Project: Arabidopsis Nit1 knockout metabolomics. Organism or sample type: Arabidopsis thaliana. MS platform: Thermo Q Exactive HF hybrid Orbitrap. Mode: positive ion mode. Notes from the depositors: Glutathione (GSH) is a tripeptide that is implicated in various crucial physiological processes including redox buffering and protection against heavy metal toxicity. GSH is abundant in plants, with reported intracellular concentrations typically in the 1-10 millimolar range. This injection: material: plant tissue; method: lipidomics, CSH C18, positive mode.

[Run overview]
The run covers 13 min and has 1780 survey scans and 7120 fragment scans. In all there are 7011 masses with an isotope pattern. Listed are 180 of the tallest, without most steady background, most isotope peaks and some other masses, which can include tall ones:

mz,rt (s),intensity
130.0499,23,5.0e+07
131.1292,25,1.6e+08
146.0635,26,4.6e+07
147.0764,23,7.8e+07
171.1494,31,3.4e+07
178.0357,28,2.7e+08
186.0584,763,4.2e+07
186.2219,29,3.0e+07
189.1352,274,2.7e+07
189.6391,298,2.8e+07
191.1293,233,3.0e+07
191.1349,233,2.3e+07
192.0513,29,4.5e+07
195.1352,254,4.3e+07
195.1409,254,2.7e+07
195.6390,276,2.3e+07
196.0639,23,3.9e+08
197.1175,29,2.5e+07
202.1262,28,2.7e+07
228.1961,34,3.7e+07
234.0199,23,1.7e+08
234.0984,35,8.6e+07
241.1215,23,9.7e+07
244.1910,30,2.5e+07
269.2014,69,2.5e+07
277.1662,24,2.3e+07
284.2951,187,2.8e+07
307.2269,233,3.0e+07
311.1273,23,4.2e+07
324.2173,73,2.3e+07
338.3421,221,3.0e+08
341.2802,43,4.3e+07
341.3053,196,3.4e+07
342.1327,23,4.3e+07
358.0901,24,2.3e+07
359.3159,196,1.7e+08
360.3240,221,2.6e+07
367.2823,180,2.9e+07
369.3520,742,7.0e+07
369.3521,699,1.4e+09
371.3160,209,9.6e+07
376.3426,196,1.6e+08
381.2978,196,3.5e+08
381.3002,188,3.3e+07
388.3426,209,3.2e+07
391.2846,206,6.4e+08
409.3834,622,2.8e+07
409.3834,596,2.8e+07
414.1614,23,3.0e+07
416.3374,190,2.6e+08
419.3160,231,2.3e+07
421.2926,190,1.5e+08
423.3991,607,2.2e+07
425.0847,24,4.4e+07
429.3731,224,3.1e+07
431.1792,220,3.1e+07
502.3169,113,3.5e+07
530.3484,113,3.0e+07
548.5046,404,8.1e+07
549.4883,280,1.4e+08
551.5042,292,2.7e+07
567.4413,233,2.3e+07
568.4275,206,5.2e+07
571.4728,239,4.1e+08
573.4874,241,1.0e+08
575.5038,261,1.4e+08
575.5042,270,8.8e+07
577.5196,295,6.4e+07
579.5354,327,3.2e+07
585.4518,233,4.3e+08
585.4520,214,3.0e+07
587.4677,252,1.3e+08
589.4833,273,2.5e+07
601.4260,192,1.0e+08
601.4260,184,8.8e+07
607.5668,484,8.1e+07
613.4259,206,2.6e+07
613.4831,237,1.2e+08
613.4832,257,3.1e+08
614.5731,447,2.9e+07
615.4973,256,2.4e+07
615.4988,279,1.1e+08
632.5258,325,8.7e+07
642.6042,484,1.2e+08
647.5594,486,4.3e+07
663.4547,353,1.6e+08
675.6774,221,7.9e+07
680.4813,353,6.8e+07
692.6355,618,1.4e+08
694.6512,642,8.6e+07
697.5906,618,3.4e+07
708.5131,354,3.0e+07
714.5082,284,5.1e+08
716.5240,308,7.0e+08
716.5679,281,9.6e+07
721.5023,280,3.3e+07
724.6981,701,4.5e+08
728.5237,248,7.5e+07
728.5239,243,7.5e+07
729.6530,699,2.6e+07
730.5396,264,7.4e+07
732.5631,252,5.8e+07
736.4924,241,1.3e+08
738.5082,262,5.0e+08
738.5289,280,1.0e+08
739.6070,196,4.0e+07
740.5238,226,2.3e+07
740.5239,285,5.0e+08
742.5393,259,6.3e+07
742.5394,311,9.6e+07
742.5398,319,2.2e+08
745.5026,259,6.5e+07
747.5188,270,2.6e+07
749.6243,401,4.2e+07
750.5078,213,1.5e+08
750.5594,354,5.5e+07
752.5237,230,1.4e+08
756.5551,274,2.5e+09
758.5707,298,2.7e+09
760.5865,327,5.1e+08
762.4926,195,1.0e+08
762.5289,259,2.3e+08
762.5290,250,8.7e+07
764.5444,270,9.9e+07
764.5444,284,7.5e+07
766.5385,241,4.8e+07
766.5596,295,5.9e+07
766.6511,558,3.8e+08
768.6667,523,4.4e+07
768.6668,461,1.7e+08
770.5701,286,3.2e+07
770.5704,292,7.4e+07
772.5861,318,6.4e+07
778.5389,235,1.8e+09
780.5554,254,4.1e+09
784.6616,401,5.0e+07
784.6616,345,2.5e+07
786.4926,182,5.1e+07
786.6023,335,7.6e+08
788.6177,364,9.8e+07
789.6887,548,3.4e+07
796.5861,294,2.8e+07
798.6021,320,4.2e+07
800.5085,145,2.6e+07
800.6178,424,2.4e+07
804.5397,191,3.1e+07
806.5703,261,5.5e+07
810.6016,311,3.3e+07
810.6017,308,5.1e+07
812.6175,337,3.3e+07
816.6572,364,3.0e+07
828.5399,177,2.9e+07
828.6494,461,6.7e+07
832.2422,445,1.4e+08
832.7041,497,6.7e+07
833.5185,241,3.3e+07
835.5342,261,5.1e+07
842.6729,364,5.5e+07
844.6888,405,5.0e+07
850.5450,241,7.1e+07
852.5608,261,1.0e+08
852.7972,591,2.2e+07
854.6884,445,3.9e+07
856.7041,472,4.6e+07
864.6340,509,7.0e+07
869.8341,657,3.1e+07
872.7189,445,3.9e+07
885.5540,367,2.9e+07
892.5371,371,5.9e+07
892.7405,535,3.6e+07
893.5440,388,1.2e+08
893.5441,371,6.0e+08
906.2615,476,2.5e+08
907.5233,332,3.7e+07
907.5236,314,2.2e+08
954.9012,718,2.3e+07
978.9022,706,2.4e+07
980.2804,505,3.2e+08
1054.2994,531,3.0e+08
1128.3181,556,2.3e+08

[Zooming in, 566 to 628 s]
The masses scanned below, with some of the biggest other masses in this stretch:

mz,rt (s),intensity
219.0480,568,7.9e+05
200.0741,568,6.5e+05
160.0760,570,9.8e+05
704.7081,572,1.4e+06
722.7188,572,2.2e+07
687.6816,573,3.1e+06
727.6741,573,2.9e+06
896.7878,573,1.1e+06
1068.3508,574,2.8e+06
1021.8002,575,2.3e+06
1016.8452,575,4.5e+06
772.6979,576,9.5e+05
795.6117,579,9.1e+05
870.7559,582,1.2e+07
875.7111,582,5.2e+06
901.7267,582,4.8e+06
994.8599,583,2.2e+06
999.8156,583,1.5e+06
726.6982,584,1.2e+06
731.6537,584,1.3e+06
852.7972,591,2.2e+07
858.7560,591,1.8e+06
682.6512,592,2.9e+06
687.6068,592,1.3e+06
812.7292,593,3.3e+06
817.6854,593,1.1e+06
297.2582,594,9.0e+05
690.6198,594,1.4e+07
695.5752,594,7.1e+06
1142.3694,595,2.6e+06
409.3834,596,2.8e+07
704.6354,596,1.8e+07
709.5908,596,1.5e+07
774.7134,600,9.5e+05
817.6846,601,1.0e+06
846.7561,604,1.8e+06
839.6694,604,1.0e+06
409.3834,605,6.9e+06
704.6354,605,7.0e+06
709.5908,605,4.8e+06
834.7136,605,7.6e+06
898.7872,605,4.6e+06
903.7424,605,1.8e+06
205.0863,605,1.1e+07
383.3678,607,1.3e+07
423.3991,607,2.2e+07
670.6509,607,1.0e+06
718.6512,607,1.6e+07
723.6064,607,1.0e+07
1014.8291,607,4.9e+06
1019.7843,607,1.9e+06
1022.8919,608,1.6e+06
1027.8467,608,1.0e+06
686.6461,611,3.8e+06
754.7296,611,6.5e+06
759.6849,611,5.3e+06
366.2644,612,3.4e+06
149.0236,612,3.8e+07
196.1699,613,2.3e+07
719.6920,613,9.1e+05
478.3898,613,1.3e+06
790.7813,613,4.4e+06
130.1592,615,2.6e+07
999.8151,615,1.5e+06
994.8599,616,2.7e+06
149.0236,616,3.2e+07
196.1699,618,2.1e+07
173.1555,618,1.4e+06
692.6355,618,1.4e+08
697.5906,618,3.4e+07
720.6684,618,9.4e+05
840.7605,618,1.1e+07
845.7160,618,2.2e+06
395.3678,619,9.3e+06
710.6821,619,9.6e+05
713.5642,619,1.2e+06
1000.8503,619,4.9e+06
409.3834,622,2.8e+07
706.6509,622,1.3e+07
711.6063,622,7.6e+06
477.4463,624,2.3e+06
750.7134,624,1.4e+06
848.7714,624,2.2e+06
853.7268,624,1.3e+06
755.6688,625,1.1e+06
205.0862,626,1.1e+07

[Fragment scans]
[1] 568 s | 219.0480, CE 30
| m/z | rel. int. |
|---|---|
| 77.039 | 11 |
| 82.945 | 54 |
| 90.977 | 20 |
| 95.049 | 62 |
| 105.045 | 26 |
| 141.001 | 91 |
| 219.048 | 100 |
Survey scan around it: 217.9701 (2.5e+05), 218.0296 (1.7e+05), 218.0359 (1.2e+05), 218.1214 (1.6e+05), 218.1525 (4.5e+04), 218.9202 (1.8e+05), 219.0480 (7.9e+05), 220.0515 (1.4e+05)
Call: Likely Diphenylsulfone, O=S(=O)(c1ccccc1)c1ccccc1 (C12H10O2S, [M+H]+). A better scan would help confirm this.
Annotated peaks:
- 77.039 = C6H5+ phenyl
- 95.049 = C6H7O+ (C6H4OS lost)
- 141.001 = C6H5O2S+ (piece *S(=O)(=O)c1ccccc1)
- 219.048 = C12H11O2S+ precursor
Ranked candidates for C12H10O2S [M+H]+:
- Diphenylsulfone, O=S(=O)(c1ccccc1)c1ccccc1 0.85
- something else 0.15

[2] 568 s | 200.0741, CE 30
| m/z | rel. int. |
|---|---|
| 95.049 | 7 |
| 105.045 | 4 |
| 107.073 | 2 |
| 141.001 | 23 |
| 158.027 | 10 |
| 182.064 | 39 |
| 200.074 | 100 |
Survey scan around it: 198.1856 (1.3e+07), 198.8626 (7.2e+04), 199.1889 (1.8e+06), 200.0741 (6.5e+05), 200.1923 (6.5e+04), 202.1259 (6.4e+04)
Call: Tentative composition C9H14NO2S+.
Annotated peaks:
- 95.049 = C6H7O+ (C3H7NOS lost)
- 141.001 = C6H5O2S+ (C3H9N lost)
- 158.027 = C6H8NO2S+ (C3H6 lost)
- 182.064 = C9H12NOS+ (H2O lost)
- 200.074 = C9H14NO2S+ precursor

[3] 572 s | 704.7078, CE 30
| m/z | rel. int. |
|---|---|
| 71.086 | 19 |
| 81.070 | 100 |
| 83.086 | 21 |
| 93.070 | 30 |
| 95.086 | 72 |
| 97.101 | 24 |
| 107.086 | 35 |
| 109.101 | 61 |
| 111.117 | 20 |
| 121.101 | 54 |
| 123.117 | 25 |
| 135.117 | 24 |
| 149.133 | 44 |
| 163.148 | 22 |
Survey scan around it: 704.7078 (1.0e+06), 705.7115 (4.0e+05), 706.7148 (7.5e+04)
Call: C50H90N+ fits the precursor's mass; [M+NH4]+ of C50H86. Structure not assigned.
Annotated peaks:
- 71.086 = C5H11+
- 81.070 = C6H9+
- 83.086 = C6H11+
- 93.070 = C7H9+
- 95.086 = C7H11+
- 97.101 = C7H13+
- 107.086 = C8H11+
- 109.101 = C8H13+
- 111.117 = C8H15+
- 121.101 = C9H13+
- 123.117 = C9H15+
- 135.117 = C10H15+
- 149.133 = C11H17+
- 163.148 = C12H19+

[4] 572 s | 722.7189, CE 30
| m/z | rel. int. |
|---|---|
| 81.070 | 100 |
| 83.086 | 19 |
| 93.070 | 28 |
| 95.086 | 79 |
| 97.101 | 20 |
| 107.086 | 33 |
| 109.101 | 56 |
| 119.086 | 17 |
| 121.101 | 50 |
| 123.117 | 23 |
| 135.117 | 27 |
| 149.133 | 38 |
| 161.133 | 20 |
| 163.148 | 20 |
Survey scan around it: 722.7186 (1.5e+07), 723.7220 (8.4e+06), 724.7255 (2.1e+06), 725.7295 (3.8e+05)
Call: Formula C50H88O ([M+NH4]+), rings plus double bonds: 7. No structure assigned.
Annotated peaks:
- 81.070 = C6H9+
- 83.086 = C6H11+
- 93.070 = C7H9+
- 95.086 = C7H11+
- 97.101 = C7H13+
- 107.086 = C8H11+
- 109.101 = C8H13+
- 119.086 = C9H11+
- 121.101 = C9H13+
- 123.117 = C9H15+
- 135.117 = C10H15+
- 149.133 = C11H17+
- 161.133 = C12H17+
- 163.148 = C12H19+

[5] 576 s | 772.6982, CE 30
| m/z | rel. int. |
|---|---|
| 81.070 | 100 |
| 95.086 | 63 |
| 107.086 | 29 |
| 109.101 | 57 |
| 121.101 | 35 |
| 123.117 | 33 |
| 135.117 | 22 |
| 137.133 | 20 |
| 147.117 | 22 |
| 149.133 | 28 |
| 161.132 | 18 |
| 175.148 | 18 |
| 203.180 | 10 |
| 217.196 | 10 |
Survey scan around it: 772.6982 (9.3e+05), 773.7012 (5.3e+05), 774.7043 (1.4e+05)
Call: C53H90NO2+; most likely C53H86O2 as [M+NH4]+. No structure assigned.
Annotated peaks:
- 81.070 = C6H9+
- 95.086 = C7H11+
- 107.086 = C8H11+
- 109.101 = C8H13+
- 121.101 = C9H13+
- 123.117 = C9H15+
- 135.117 = C10H15+
- 137.133 = C10H17+
- 147.117 = C11H15+
- 149.133 = C11H17+
- 161.132 = C12H17+
- 175.148 = C13H19+
- 203.180 = C15H23+
- 217.196 = C16H25+

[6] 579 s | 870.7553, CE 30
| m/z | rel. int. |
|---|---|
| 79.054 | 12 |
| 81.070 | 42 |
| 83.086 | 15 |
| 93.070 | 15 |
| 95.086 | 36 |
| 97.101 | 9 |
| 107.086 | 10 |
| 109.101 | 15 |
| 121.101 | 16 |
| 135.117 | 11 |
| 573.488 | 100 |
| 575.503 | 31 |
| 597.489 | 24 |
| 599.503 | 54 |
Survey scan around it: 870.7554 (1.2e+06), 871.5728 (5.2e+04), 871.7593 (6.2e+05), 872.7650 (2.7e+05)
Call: Lipid: TG 52:5 (C55H96O6, [M+NH4]+).
Annotated peaks:
- 79.054 = C6H7+
- 81.070 = C6H9+
- 83.086 = C6H11+
- 93.070 = C7H9+
- 95.086 = C7H11+
- 97.101 = C7H13+
- 107.086 = C8H11+
- 109.101 = C8H13+
- 121.101 = C9H13+
- 135.117 = C10H15+
- 573.488 = C37H65O4+
- 575.503 = C37H67O4+
- 597.489 = C39H65O4+
- 599.503 = C39H67O4+

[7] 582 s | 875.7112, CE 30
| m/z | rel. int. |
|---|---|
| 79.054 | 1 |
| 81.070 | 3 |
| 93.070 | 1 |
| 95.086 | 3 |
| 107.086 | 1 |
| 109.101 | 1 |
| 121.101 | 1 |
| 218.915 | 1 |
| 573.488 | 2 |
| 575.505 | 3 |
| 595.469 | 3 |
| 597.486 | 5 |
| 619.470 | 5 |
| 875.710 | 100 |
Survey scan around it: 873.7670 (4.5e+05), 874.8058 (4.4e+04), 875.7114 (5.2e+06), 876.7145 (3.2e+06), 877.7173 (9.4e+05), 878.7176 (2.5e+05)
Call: Elutes with scan 6, and the two masses fit one molecule, C55H96O6, as [M+NH4]+ there and [M+Na]+ here. That would make the ion C55H96NaO6+.
Annotated peaks:
- 79.054 = C6H7+
- 81.070 = C6H9+
- 93.070 = C7H9+
- 95.086 = C7H11+
- 107.086 = C8H11+
- 109.101 = C8H13+
- 121.101 = C9H13+
- 573.488 = C37H65O4+
- 575.505 = C37H67O4+
- 595.469 = C37H64NaO4+
- 597.486 = C37H66NaO4+
- 619.470 = C39H64NaO4+
- 875.710 = C55H96NaO6+ precursor

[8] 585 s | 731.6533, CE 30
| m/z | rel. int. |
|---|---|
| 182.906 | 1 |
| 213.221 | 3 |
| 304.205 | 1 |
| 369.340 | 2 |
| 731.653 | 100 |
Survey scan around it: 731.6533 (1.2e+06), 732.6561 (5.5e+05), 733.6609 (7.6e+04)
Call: Tentative composition C45H88NaO5+.
Annotated peaks:
- 213.221 = C14H29O+
- 731.653 = C45H88NaO5+ precursor

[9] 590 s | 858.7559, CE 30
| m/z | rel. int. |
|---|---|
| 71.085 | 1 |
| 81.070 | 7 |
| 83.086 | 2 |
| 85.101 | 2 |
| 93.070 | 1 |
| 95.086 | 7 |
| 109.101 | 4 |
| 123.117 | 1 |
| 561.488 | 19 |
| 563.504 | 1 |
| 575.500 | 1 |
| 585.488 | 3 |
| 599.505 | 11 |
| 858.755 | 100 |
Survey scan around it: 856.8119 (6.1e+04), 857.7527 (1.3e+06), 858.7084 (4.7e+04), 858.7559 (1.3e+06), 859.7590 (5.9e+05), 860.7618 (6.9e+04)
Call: Level 3: TG 51:4 | C54H96O6 | [M+NH4]+. Only the total of carbons and double bonds is known.
Annotated peaks:
- 71.085 = C5H11+
- 81.070 = C6H9+
- 83.086 = C6H11+
- 85.101 = C6H13+
- 93.070 = C7H9+
- 95.086 = C7H11+
- 109.101 = C8H13+
- 123.117 = C9H15+
- 561.488 = C36H65O4+
- 563.504 = C36H67O4+
- 585.488 = C38H65O4+
- 599.505 = C39H67O4+
- 858.755 = C54H100NO6+ precursor

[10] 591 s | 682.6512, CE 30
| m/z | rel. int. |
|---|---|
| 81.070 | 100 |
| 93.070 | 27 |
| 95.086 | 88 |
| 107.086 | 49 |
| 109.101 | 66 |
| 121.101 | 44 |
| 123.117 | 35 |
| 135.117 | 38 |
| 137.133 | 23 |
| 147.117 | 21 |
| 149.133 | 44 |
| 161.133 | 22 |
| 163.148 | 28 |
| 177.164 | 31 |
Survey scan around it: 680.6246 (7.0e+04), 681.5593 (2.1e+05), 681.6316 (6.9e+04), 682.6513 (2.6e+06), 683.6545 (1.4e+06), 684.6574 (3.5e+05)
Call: C46H84NO2+; most likely C46H80O2 as [M+NH4]+. No structure assigned.
Annotated peaks:
- 81.070 = C6H9+
- 93.070 = C7H9+
- 95.086 = C7H11+
- 107.086 = C8H11+
- 109.101 = C8H13+
- 121.101 = C9H13+
- 123.117 = C9H15+
- 135.117 = C10H15+
- 137.133 = C10H17+
- 147.117 = C11H15+
- 149.133 = C11H17+
- 161.133 = C12H17+
- 163.148 = C12H19+
- 177.164 = C13H21+

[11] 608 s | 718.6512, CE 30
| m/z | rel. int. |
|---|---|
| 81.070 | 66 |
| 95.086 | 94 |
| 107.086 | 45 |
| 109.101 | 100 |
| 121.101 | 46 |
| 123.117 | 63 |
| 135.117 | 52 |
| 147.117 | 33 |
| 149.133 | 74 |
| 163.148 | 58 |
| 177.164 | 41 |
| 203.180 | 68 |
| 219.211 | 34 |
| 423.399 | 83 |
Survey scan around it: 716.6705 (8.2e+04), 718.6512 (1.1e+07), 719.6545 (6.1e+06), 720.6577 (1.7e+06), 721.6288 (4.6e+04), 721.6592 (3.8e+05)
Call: C49H84NO2+; most likely C49H80O2 as [M+NH4]+. No structure assigned.
Annotated peaks:
- 81.070 = C6H9+
- 95.086 = C7H11+
- 107.086 = C8H11+
- 109.101 = C8H13+
- 121.101 = C9H13+
- 123.117 = C9H15+
- 135.117 = C10H15+
- 147.117 = C11H15+
- 149.133 = C11H17+
- 163.148 = C12H19+
- 177.164 = C13H21+
- 203.180 = C15H23+
- 219.211 = C16H27+
- 423.399 = C31H51+
Ranked candidates for C49H80O2 [M+NH4]+:
- C=C(CCC(C)C1CCC2(C)C3CCC4C(C)(C)C(OC(=O)CCCCCCCC=CCC=CCC=CCC)CCC45CC35CCC12C)C(C)C (in silico) 0.18
- CCC=CCC=CCC=CCCCCCCCC(=O)OC1CCC2(C)C3=C(CCC2C1C)C1(C)CCC(C(C)CCC(CC)=C(C)C)C1(C)CC3 0.03
- something else 0.79

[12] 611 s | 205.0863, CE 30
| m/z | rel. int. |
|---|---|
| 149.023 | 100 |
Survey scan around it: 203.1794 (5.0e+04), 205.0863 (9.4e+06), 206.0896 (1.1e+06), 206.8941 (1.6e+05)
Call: Composition C12H13O3+; not identified further.
Annotated peaks:
- 149.023 = C8H5O3+ (C4H8 lost)

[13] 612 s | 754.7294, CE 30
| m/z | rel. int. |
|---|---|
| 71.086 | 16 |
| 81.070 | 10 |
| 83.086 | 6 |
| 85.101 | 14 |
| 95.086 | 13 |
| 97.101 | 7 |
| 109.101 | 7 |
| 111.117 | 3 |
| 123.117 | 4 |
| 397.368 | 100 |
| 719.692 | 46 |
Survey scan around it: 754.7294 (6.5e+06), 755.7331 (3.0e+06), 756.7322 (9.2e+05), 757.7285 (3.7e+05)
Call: [M+NH4]+ of DG 22:0_22:0, C47H92O5 (rule-based lipid annotation).
Annotated peaks:
- 71.086 = C5H11+
- 81.070 = C6H9+
- 83.086 = C6H11+
- 85.101 = C6H13+
- 95.086 = C7H11+
- 97.101 = C7H13+
- 109.101 = C8H13+
- 397.368 = C25H49O3+
- 719.692 = C47H91O4+ (H2O + NH3 lost)

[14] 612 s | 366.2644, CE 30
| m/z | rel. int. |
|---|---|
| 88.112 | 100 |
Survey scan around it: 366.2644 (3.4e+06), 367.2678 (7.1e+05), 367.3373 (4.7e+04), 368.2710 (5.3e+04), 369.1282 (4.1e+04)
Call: Composition C21H36NO4+; not identified further.
Annotated peaks:
- 88.112 = C5H14N+

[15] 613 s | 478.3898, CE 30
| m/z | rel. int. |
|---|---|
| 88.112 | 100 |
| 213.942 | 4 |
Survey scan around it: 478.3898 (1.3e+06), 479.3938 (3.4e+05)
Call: Composition C29H52NO4+; not identified further. Class: Steroids and steroid derivatives.
Annotated peaks:
- 88.112 = C5H14N+

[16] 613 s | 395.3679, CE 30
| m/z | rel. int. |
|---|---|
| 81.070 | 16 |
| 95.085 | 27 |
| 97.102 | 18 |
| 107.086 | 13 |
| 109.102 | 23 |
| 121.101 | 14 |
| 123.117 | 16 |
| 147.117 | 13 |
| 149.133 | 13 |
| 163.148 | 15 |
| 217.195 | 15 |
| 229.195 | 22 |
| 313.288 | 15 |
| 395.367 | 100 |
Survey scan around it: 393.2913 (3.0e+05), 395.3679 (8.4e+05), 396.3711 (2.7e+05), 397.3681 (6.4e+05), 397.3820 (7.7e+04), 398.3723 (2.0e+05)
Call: Composition C29H47+; not identified further. Possibly formed in the source.
Annotated peaks:
- 81.070 = C6H9+
- 95.085 = C7H11+
- 97.102 = C7H13+
- 107.086 = C8H11+
- 109.102 = C8H13+
- 121.101 = C9H13+
- 123.117 = C9H15+
- 147.117 = C11H15+
- 149.133 = C11H17+
- 163.148 = C12H19+
- 217.195 = C16H25+ (C13H22 lost)
- 229.195 = C17H25+ (C12H22 lost)
- 395.367 = C29H47+ precursor

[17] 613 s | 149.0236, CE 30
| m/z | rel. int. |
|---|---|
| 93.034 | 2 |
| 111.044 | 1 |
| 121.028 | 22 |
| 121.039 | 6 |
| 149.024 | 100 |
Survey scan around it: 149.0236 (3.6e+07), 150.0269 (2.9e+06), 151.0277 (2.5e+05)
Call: Composition C8H5O3+; not identified further.
Annotated peaks:
- 93.034 = C6H5O+ (C2O2 lost)
- 121.028 = C7H5O2+ (CO lost)
- 149.024 = C8H5O3+ precursor

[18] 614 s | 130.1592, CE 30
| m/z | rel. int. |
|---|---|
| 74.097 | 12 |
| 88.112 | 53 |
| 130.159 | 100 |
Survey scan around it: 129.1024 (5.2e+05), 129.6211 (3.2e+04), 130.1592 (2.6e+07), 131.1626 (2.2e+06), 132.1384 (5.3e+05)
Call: Composition C8H20N+; not identified further. Class: Organonitrogen compounds.
Annotated peaks:
- 74.097 = C4H12N+ (C4H8 lost)
- 88.112 = C5H14N+ (C3H6 lost)
- 130.159 = C8H20N+ precursor

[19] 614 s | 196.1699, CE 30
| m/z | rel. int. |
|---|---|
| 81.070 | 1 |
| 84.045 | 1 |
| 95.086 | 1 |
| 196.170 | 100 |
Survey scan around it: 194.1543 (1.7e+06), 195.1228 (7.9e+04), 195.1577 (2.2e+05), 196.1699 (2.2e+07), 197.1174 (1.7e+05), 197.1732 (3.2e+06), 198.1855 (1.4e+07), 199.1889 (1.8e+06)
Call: Composition C12H22NO+; not identified further.
Annotated peaks:
- 81.070 = C6H9+ (C6H13NO lost)
- 84.045 = C4H6NO+ (C8H16 lost)
- 95.086 = C7H11+ (C5H11NO lost)
- 196.170 = C12H22NO+ precursor

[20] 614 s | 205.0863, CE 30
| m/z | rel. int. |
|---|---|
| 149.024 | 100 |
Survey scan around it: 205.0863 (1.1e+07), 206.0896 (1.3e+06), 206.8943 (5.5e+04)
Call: Composition C12H13O3+; not identified further.
Annotated peaks:
- 149.024 = C8H5O3+ (C4H8 lost)

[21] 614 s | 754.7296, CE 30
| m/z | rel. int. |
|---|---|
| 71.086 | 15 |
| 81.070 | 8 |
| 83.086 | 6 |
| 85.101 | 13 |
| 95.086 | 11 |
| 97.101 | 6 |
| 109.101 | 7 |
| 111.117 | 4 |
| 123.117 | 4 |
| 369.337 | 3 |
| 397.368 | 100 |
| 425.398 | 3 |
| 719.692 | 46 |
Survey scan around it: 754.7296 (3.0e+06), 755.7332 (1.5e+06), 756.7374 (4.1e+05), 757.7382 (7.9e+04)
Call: Fragments are those of a diacylglycerol. Mass fits DG 22:0_22:0, C47H92O5, as [M+NH4]+.
Annotated peaks:
- 71.086 = C5H11+
- 81.070 = C6H9+
- 83.086 = C6H11+
- 85.101 = C6H13+
- 95.086 = C7H11+
- 97.101 = C7H13+
- 109.101 = C8H13+
- 397.368 = C25H49O3+
- 719.692 = C47H91O4+ (H2O + NH3 lost)

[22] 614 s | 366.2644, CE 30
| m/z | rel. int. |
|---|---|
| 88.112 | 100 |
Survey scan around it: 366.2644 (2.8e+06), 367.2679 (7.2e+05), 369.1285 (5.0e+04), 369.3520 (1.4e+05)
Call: Composition C21H36NO4+; not identified further.
Annotated peaks:
- 88.112 = C5H14N+

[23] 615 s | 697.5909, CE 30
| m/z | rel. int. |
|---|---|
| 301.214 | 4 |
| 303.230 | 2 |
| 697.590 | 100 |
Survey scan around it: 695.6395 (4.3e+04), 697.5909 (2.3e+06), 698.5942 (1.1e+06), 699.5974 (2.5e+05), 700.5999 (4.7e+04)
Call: C47H78NaO2+; most likely C47H78O2 as [M+Na]+. No structure assigned. This ion alone may not settle the call.
Annotated peaks:
- 301.214 = C18H30NaO2+
- 303.230 = C18H32NaO2+
- 697.590 = C47H78NaO2+ precursor

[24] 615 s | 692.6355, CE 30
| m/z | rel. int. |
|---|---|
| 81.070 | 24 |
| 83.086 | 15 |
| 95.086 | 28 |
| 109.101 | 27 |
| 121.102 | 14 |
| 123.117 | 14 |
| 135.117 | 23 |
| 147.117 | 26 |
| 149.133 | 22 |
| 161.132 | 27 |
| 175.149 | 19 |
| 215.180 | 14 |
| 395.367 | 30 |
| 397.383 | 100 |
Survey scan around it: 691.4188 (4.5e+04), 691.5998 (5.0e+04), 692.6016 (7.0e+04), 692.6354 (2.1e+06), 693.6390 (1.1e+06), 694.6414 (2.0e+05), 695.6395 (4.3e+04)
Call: Comes out with scan 23, and together they fit one molecule, C47H78O2, as [M+Na]+ there and [M+NH4]+ here. That would make the ion C47H82NO2+.
Annotated peaks:
- 81.070 = C6H9+
- 83.086 = C6H11+
- 95.086 = C7H11+
- 109.101 = C8H13+
- 121.102 = C9H13+
- 123.117 = C9H15+
- 135.117 = C10H15+
- 147.117 = C11H15+
- 149.133 = C11H17+
- 161.132 = C12H17+
- 175.149 = C13H19+
- 215.180 = C16H23+
- 395.367 = C29H47+
- 397.383 = C29H49+
Ranked candidates for C47H78O2 [M+NH4]+:
- CCCCCC=CCC=CCC=CCCCCC(=O)OC1CCC2(C)C(=CCC3C2CCC2(C)C(C(C)CCC(CC)C(C)C)CCC32)C1 0.48
- something else 0.52

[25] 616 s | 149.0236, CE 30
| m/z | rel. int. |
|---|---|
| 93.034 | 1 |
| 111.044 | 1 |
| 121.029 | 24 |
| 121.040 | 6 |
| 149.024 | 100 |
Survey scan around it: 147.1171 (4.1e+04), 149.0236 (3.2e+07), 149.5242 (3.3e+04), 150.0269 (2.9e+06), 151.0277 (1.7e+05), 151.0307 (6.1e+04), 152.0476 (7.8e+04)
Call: Composition C8H5O3+; not identified further.
Annotated peaks:
- 93.034 = C6H5O+ (C2O2 lost)
- 121.029 = C7H5O2+ (CO lost)
- 149.024 = C8H5O3+ precursor

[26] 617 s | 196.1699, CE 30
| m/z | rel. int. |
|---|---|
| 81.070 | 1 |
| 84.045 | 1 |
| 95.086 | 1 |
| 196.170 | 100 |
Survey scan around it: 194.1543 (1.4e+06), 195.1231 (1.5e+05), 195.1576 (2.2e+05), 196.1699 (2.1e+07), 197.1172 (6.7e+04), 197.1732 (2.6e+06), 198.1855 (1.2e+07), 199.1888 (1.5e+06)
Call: Composition C12H22NO+; not identified further.
Annotated peaks:
- 81.070 = C6H9+ (C6H13NO lost)
- 84.045 = C4H6NO+ (C8H16 lost)
- 95.086 = C7H11+ (C5H11NO lost)
- 196.170 = C12H22NO+ precursor

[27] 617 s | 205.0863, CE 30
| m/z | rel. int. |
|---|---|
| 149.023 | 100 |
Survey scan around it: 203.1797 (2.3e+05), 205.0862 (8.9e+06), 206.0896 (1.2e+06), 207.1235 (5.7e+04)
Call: Composition C12H13O3+; not identified further.
Annotated peaks:
- 149.023 = C8H5O3+ (C4H8 lost)

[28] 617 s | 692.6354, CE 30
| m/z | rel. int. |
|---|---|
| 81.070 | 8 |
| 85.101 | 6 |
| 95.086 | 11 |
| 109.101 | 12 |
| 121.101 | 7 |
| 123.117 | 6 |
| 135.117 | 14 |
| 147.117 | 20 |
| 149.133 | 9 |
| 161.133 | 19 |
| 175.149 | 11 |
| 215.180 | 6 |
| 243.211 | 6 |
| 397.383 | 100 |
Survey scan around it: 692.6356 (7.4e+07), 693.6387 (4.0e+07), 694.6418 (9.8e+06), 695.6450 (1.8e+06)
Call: Elutes with scan 23, and the two masses fit one molecule, C47H78O2, as [M+Na]+ there and [M+NH4]+ here. The ion is then C47H82NO2+.
Annotated peaks:
- 81.070 = C6H9+
- 85.101 = C6H13+
- 95.086 = C7H11+
- 109.101 = C8H13+
- 121.101 = C9H13+
- 123.117 = C9H15+
- 135.117 = C10H15+
- 147.117 = C11H15+
- 149.133 = C11H17+
- 161.133 = C12H17+
- 175.149 = C13H19+
- 215.180 = C16H23+
- 243.211 = C18H27+
- 397.383 = C29H49+
Ranked candidates for C47H78O2 [M+NH4]+:
- CCCCCC=CCC=CCC=CCCCCC(=O)OC1CCC2(C)C(=CCC3C2CCC2(C)C(C(C)CCC(CC)C(C)C)CCC32)C1 0.48
- something else 0.52

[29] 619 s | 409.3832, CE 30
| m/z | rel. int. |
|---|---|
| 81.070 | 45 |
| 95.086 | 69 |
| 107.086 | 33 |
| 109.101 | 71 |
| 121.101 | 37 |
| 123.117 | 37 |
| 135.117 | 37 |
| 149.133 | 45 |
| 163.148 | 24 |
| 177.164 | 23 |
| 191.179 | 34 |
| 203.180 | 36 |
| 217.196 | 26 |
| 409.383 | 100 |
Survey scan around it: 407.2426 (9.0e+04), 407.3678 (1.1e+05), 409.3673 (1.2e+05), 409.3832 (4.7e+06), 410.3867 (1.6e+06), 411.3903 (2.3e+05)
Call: Composition C30H49+; not identified further.
Annotated peaks:
- 81.070 = C6H9+
- 95.086 = C7H11+
- 107.086 = C8H11+
- 109.101 = C8H13+
- 121.101 = C9H13+
- 123.117 = C9H15+
- 135.117 = C10H15+
- 149.133 = C11H17+
- 163.148 = C12H19+
- 177.164 = C13H21+
- 191.179 = C14H23+
- 203.180 = C15H23+
- 217.196 = C16H25+ (C14H24 lost)
- 409.383 = C30H49+ precursor

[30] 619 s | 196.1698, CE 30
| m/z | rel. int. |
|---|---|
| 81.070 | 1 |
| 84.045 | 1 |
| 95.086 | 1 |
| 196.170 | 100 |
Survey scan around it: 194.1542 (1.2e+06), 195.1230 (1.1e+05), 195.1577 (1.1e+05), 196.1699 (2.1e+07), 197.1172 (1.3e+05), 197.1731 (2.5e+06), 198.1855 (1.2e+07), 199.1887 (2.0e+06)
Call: Composition C12H22NO+; not identified further.
Annotated peaks:
- 81.070 = C6H9+ (C6H13NO lost)
- 84.045 = C4H6NO+ (C8H16 lost)
- 95.086 = C7H11+ (C5H11NO lost)
- 196.170 = C12H22NO+ precursor

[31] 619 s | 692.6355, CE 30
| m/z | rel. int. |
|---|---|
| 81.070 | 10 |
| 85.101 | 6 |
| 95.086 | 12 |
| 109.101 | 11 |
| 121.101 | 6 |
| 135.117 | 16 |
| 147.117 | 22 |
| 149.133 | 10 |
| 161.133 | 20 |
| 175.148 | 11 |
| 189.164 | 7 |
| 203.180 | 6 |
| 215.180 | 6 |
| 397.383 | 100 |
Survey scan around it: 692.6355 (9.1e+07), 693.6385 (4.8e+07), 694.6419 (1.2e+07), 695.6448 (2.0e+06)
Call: Appears at about the same time as scan 23, and the two masses fit one molecule, C47H78O2, as [M+Na]+ there and [M+NH4]+ here. The ion is then C47H82NO2+.
Annotated peaks:
- 81.070 = C6H9+
- 85.101 = C6H13+
- 95.086 = C7H11+
- 109.101 = C8H13+
- 121.101 = C9H13+
- 135.117 = C10H15+
- 147.117 = C11H15+
- 149.133 = C11H17+
- 161.133 = C12H17+
- 175.148 = C13H19+
- 189.164 = C14H21+
- 203.180 = C15H23+
- 215.180 = C16H23+
- 397.383 = C29H49+
Ranked candidates for C47H78O2 [M+NH4]+:
- CCCCCC=CCC=CCC=CCCCCC(=O)OC1CCC2(C)C(=CCC3C2CCC2(C)C(C(C)CCC(CC)C(C)C)CCC32)C1 0.48
- something else 0.52

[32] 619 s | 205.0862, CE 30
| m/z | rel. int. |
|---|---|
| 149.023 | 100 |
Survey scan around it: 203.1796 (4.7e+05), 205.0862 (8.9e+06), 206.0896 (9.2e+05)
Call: Composition C12H13O3+; not identified further.
Annotated peaks:
- 149.023 = C8H5O3+ (C4H8 lost)

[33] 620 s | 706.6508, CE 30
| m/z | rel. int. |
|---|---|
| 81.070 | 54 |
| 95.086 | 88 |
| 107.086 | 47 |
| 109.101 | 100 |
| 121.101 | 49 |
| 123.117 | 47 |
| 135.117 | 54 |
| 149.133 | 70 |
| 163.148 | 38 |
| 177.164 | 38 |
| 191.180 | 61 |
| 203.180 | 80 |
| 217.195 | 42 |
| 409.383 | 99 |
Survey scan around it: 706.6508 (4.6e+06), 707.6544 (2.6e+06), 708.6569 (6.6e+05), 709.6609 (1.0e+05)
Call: C48H84NO2+; most likely C48H80O2 as [M+NH4]+. No structure assigned.
Annotated peaks:
- 81.070 = C6H9+
- 95.086 = C7H11+
- 107.086 = C8H11+
- 109.101 = C8H13+
- 121.101 = C9H13+
- 123.117 = C9H15+
- 135.117 = C10H15+
- 149.133 = C11H17+
- 163.148 = C12H19+
- 177.164 = C13H21+
- 191.180 = C14H23+
- 203.180 = C15H23+
- 217.195 = C16H25+
- 409.383 = C30H49+

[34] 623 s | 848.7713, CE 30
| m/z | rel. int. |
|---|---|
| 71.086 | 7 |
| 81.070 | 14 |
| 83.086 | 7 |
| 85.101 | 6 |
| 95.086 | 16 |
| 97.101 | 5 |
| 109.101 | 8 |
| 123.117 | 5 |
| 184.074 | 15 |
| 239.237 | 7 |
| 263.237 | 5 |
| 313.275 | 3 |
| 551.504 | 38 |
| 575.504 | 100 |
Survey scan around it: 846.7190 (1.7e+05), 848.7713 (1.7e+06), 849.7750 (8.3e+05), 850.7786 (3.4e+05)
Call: triacylglycerol; TG 50:2; C53H98O6; [M+NH4]+.
Annotated peaks:
- 71.086 = C5H11+
- 81.070 = C6H9+
- 83.086 = C6H11+
- 85.101 = C6H13+
- 95.086 = C7H11+
- 97.101 = C7H13+
- 109.101 = C8H13+
- 123.117 = C9H15+
- 239.237 = C16H31O+
- 263.237 = C18H31O+
- 551.504 = C35H67O4+
- 575.504 = C37H67O4+

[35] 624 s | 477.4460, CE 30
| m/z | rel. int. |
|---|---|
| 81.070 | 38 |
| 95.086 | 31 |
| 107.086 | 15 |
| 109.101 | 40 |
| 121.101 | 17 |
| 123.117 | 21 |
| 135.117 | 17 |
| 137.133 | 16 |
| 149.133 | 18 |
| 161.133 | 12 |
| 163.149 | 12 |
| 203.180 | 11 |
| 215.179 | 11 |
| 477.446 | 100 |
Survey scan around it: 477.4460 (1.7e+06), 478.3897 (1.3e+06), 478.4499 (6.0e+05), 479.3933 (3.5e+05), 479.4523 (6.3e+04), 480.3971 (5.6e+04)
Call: Formula only (level 4): ion C35H57+; adduct uncertain.
Annotated peaks:
- 81.070 = C6H9+
- 95.086 = C7H11+
- 107.086 = C8H11+
- 109.101 = C8H13+
- 121.101 = C9H13+
- 123.117 = C9H15+
- 135.117 = C10H15+
- 137.133 = C10H17+
- 149.133 = C11H17+
- 161.133 = C12H17+
- 163.149 = C12H19+
- 203.180 = C15H23+
- 215.179 = C16H23+
- 477.446 = C35H57+ precursor

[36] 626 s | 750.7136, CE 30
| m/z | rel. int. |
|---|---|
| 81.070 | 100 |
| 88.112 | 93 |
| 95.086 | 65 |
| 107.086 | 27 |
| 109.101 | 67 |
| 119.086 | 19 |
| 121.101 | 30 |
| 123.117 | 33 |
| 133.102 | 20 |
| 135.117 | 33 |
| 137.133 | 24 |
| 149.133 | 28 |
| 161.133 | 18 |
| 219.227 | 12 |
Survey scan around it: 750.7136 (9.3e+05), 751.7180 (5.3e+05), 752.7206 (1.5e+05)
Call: Composition C51H92NO2+; not identified further. Class: Prenol lipids.
Annotated peaks:
- 81.070 = C6H9+
- 95.086 = C7H11+
- 107.086 = C8H11+
- 109.101 = C8H13+
- 119.086 = C9H11+
- 121.101 = C9H13+
- 123.117 = C9H15+
- 133.102 = C10H13+
- 135.117 = C10H15+
- 137.133 = C10H17+
- 149.133 = C11H17+
- 161.133 = C12H17+

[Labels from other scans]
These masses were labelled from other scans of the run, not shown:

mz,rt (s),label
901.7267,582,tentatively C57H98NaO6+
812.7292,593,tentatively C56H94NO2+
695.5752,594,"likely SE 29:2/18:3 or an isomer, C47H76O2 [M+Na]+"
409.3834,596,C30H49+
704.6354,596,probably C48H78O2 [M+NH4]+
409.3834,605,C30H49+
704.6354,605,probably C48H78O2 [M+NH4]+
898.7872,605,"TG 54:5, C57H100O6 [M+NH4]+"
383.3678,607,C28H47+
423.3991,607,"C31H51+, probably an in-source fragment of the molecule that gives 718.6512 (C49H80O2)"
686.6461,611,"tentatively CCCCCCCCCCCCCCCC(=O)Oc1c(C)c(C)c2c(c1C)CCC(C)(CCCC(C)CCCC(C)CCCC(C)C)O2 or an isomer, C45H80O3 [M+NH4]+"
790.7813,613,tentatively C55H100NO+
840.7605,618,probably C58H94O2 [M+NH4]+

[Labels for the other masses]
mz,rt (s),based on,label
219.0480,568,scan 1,"likely Diphenylsulfone, C12H10O2S [M+H]+, usually a lab contaminant"
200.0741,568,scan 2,tentatively C9H14NO2S+
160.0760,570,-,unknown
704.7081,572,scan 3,probably C50H86 [M+NH4]+
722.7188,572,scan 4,probably C50H88O [M+NH4]+
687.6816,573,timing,probably [M+H-H2O]+ of the molecule that gives 722.7188 (C50H88O)
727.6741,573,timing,probably [M+Na]+ of the molecule that gives 722.7188 (C50H88O)
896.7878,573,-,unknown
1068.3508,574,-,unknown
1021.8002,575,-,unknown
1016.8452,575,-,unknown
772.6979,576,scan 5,probably C53H86O2 [M+NH4]+
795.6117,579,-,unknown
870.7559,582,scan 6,"TG 52:5, C55H96O6 [M+NH4]+"
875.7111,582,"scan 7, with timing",probably [M+Na]+ of the molecule that gives 870.7559 (TG 52:5)
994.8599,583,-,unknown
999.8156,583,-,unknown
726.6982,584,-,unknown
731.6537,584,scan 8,tentatively C45H88NaO5+
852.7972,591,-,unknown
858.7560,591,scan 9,"TG 51:4, C54H96O6 [M+NH4]+"
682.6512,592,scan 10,probably C46H80O2 [M+NH4]+
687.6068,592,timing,probably [M+Na]+ of the molecule that gives 682.6512 (C46H80O2)
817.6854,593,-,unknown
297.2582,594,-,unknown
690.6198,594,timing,probably [M+NH4]+ of the molecule that gives 695.5752 (likely SE 29:2/18:3 or an isomer)
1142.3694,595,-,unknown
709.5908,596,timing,probably [M+Na]+ of the molecule that gives 704.6354 (C48H78O2)
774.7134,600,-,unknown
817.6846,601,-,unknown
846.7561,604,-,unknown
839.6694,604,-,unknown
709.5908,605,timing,probably [M+Na]+ of the molecule that gives 704.6354 (C48H78O2)
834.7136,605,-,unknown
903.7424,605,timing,probably [M+Na]+ of the molecule that gives 898.7872 (TG 54:5)
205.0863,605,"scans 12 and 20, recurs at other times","C12H13O3+ (perhaps background, or a peak's tail)"
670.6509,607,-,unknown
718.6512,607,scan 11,probably C49H80O2 [M+NH4]+
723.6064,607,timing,probably [M+Na]+ of the molecule that gives 718.6512 (C49H80O2)
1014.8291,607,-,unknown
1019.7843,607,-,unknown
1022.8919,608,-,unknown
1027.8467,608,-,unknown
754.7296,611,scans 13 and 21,"DG 22:0_22:0, C47H92O5 [M+NH4]+"
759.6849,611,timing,probably [M+Na]+ of the molecule that gives 754.7296 (DG 22:0_22:0)
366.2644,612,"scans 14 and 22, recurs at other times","C21H36NO4+ (perhaps background, or a peak's tail)"
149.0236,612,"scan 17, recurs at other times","C8H5O3+ (perhaps background, or a peak's tail)"
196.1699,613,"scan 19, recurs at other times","C12H22NO+ (perhaps background, or a peak's tail)"
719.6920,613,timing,probably [M+H-H2O]+ of the molecule that gives 754.7296 (DG 22:0_22:0)
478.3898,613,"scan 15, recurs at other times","C29H52NO4+ (perhaps background, or a peak's tail)"
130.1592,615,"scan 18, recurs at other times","C8H20N+ (perhaps background, or a peak's tail)"
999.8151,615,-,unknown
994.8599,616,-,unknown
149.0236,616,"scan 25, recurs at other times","C8H5O3+ (perhaps background, or a peak's tail)"
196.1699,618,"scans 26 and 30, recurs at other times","C12H22NO+ (perhaps background, or a peak's tail)"
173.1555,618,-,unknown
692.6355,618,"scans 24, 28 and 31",probably C47H78O2 [M+NH4]+
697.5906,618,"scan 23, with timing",probably [M+Na]+ of the molecule that gives 692.6355 (C47H78O2)
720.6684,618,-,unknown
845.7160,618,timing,probably [M+Na]+ of the molecule that gives 840.7605 (C58H94O2)
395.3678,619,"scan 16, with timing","C29H47+, probably an in-source fragment of the molecule that gives 692.6355 (C47H78O2)"
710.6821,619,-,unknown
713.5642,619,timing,probably [M+K]+ of the molecule that gives 692.6355 (C47H78O2)
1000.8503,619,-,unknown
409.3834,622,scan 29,C30H49+
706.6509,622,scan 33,probably C48H80O2 [M+NH4]+
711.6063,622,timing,probably [M+Na]+ of the molecule that gives 706.6509 (C48H80O2)
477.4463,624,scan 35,C35H57+
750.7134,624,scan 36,C51H92NO2+
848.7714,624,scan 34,"TG 50:2, C53H98O6 [M+NH4]+"
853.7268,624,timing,probably [M+Na]+ of the molecule that gives 848.7714 (TG 50:2)
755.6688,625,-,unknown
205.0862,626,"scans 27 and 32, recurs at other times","C12H13O3+ (perhaps background, or a peak's tail)"

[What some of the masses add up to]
- At 572 s, 3 masses probably come from one molecule, C50H88O: 722.7188 [M+NH4]+, 727.6741 [M+Na]+ and 687.6816 [M+H-H2O]+.
- At 582 s, 2 masses probably come from one molecule, TG 52:5 (C55H96O6): 870.7559 [M+NH4]+ and 875.7111 [M+Na]+.
- At 592 s, 2 masses probably come from one molecule, C46H80O2: 682.6512 [M+NH4]+ and 687.6068 [M+Na]+.
- At 594 s, 2 masses probably come from one molecule, likely SE 29:2/18:3 or an isomer (C47H76O2): 695.5752 [M+Na]+ and 690.6198 [M+NH4]+.
- At 596 s, 2 masses probably come from one molecule, C48H78O2: 704.6354 [M+NH4]+ and 709.5908 [M+Na]+.
- At 605 s, 2 masses probably come from one molecule, TG 54:5 (C57H100O6): 898.7872 [M+NH4]+ and 903.7424 [M+Na]+.
- At 605 s, 2 masses probably come from one molecule, C48H78O2: 704.6354 [M+NH4]+ and 709.5908 [M+Na]+.
- At 607 s, 3 masses probably come from one molecule, C49H80O2: 718.6512 [M+NH4]+, 723.6064 [M+Na]+ and 423.3991 fragment.
- At 611 s, 3 masses probably come from one molecule, DG 22:0_22:0 (C47H92O5): 754.7296 [M+NH4]+, 759.6849 [M+Na]+ and 719.6920 [M+H-H2O]+.
- At 618 s, 4 masses probably come from one molecule, C47H78O2: 692.6355 [M+NH4]+, 697.5906 [M+Na]+, 713.5642 [M+K]+ and 395.3678 fragment.
- At 618 s, 2 masses probably come from one molecule, C58H94O2: 840.7605 [M+NH4]+ and 845.7160 [M+Na]+.
- At 622 s, 2 masses probably come from one molecule, C48H80O2: 706.6509 [M+NH4]+ and 711.6063 [M+Na]+.
- At 624 s, 2 masses probably come from one molecule, TG 50:2 (C53H98O6): 848.7714 [M+NH4]+ and 853.7268 [M+Na]+.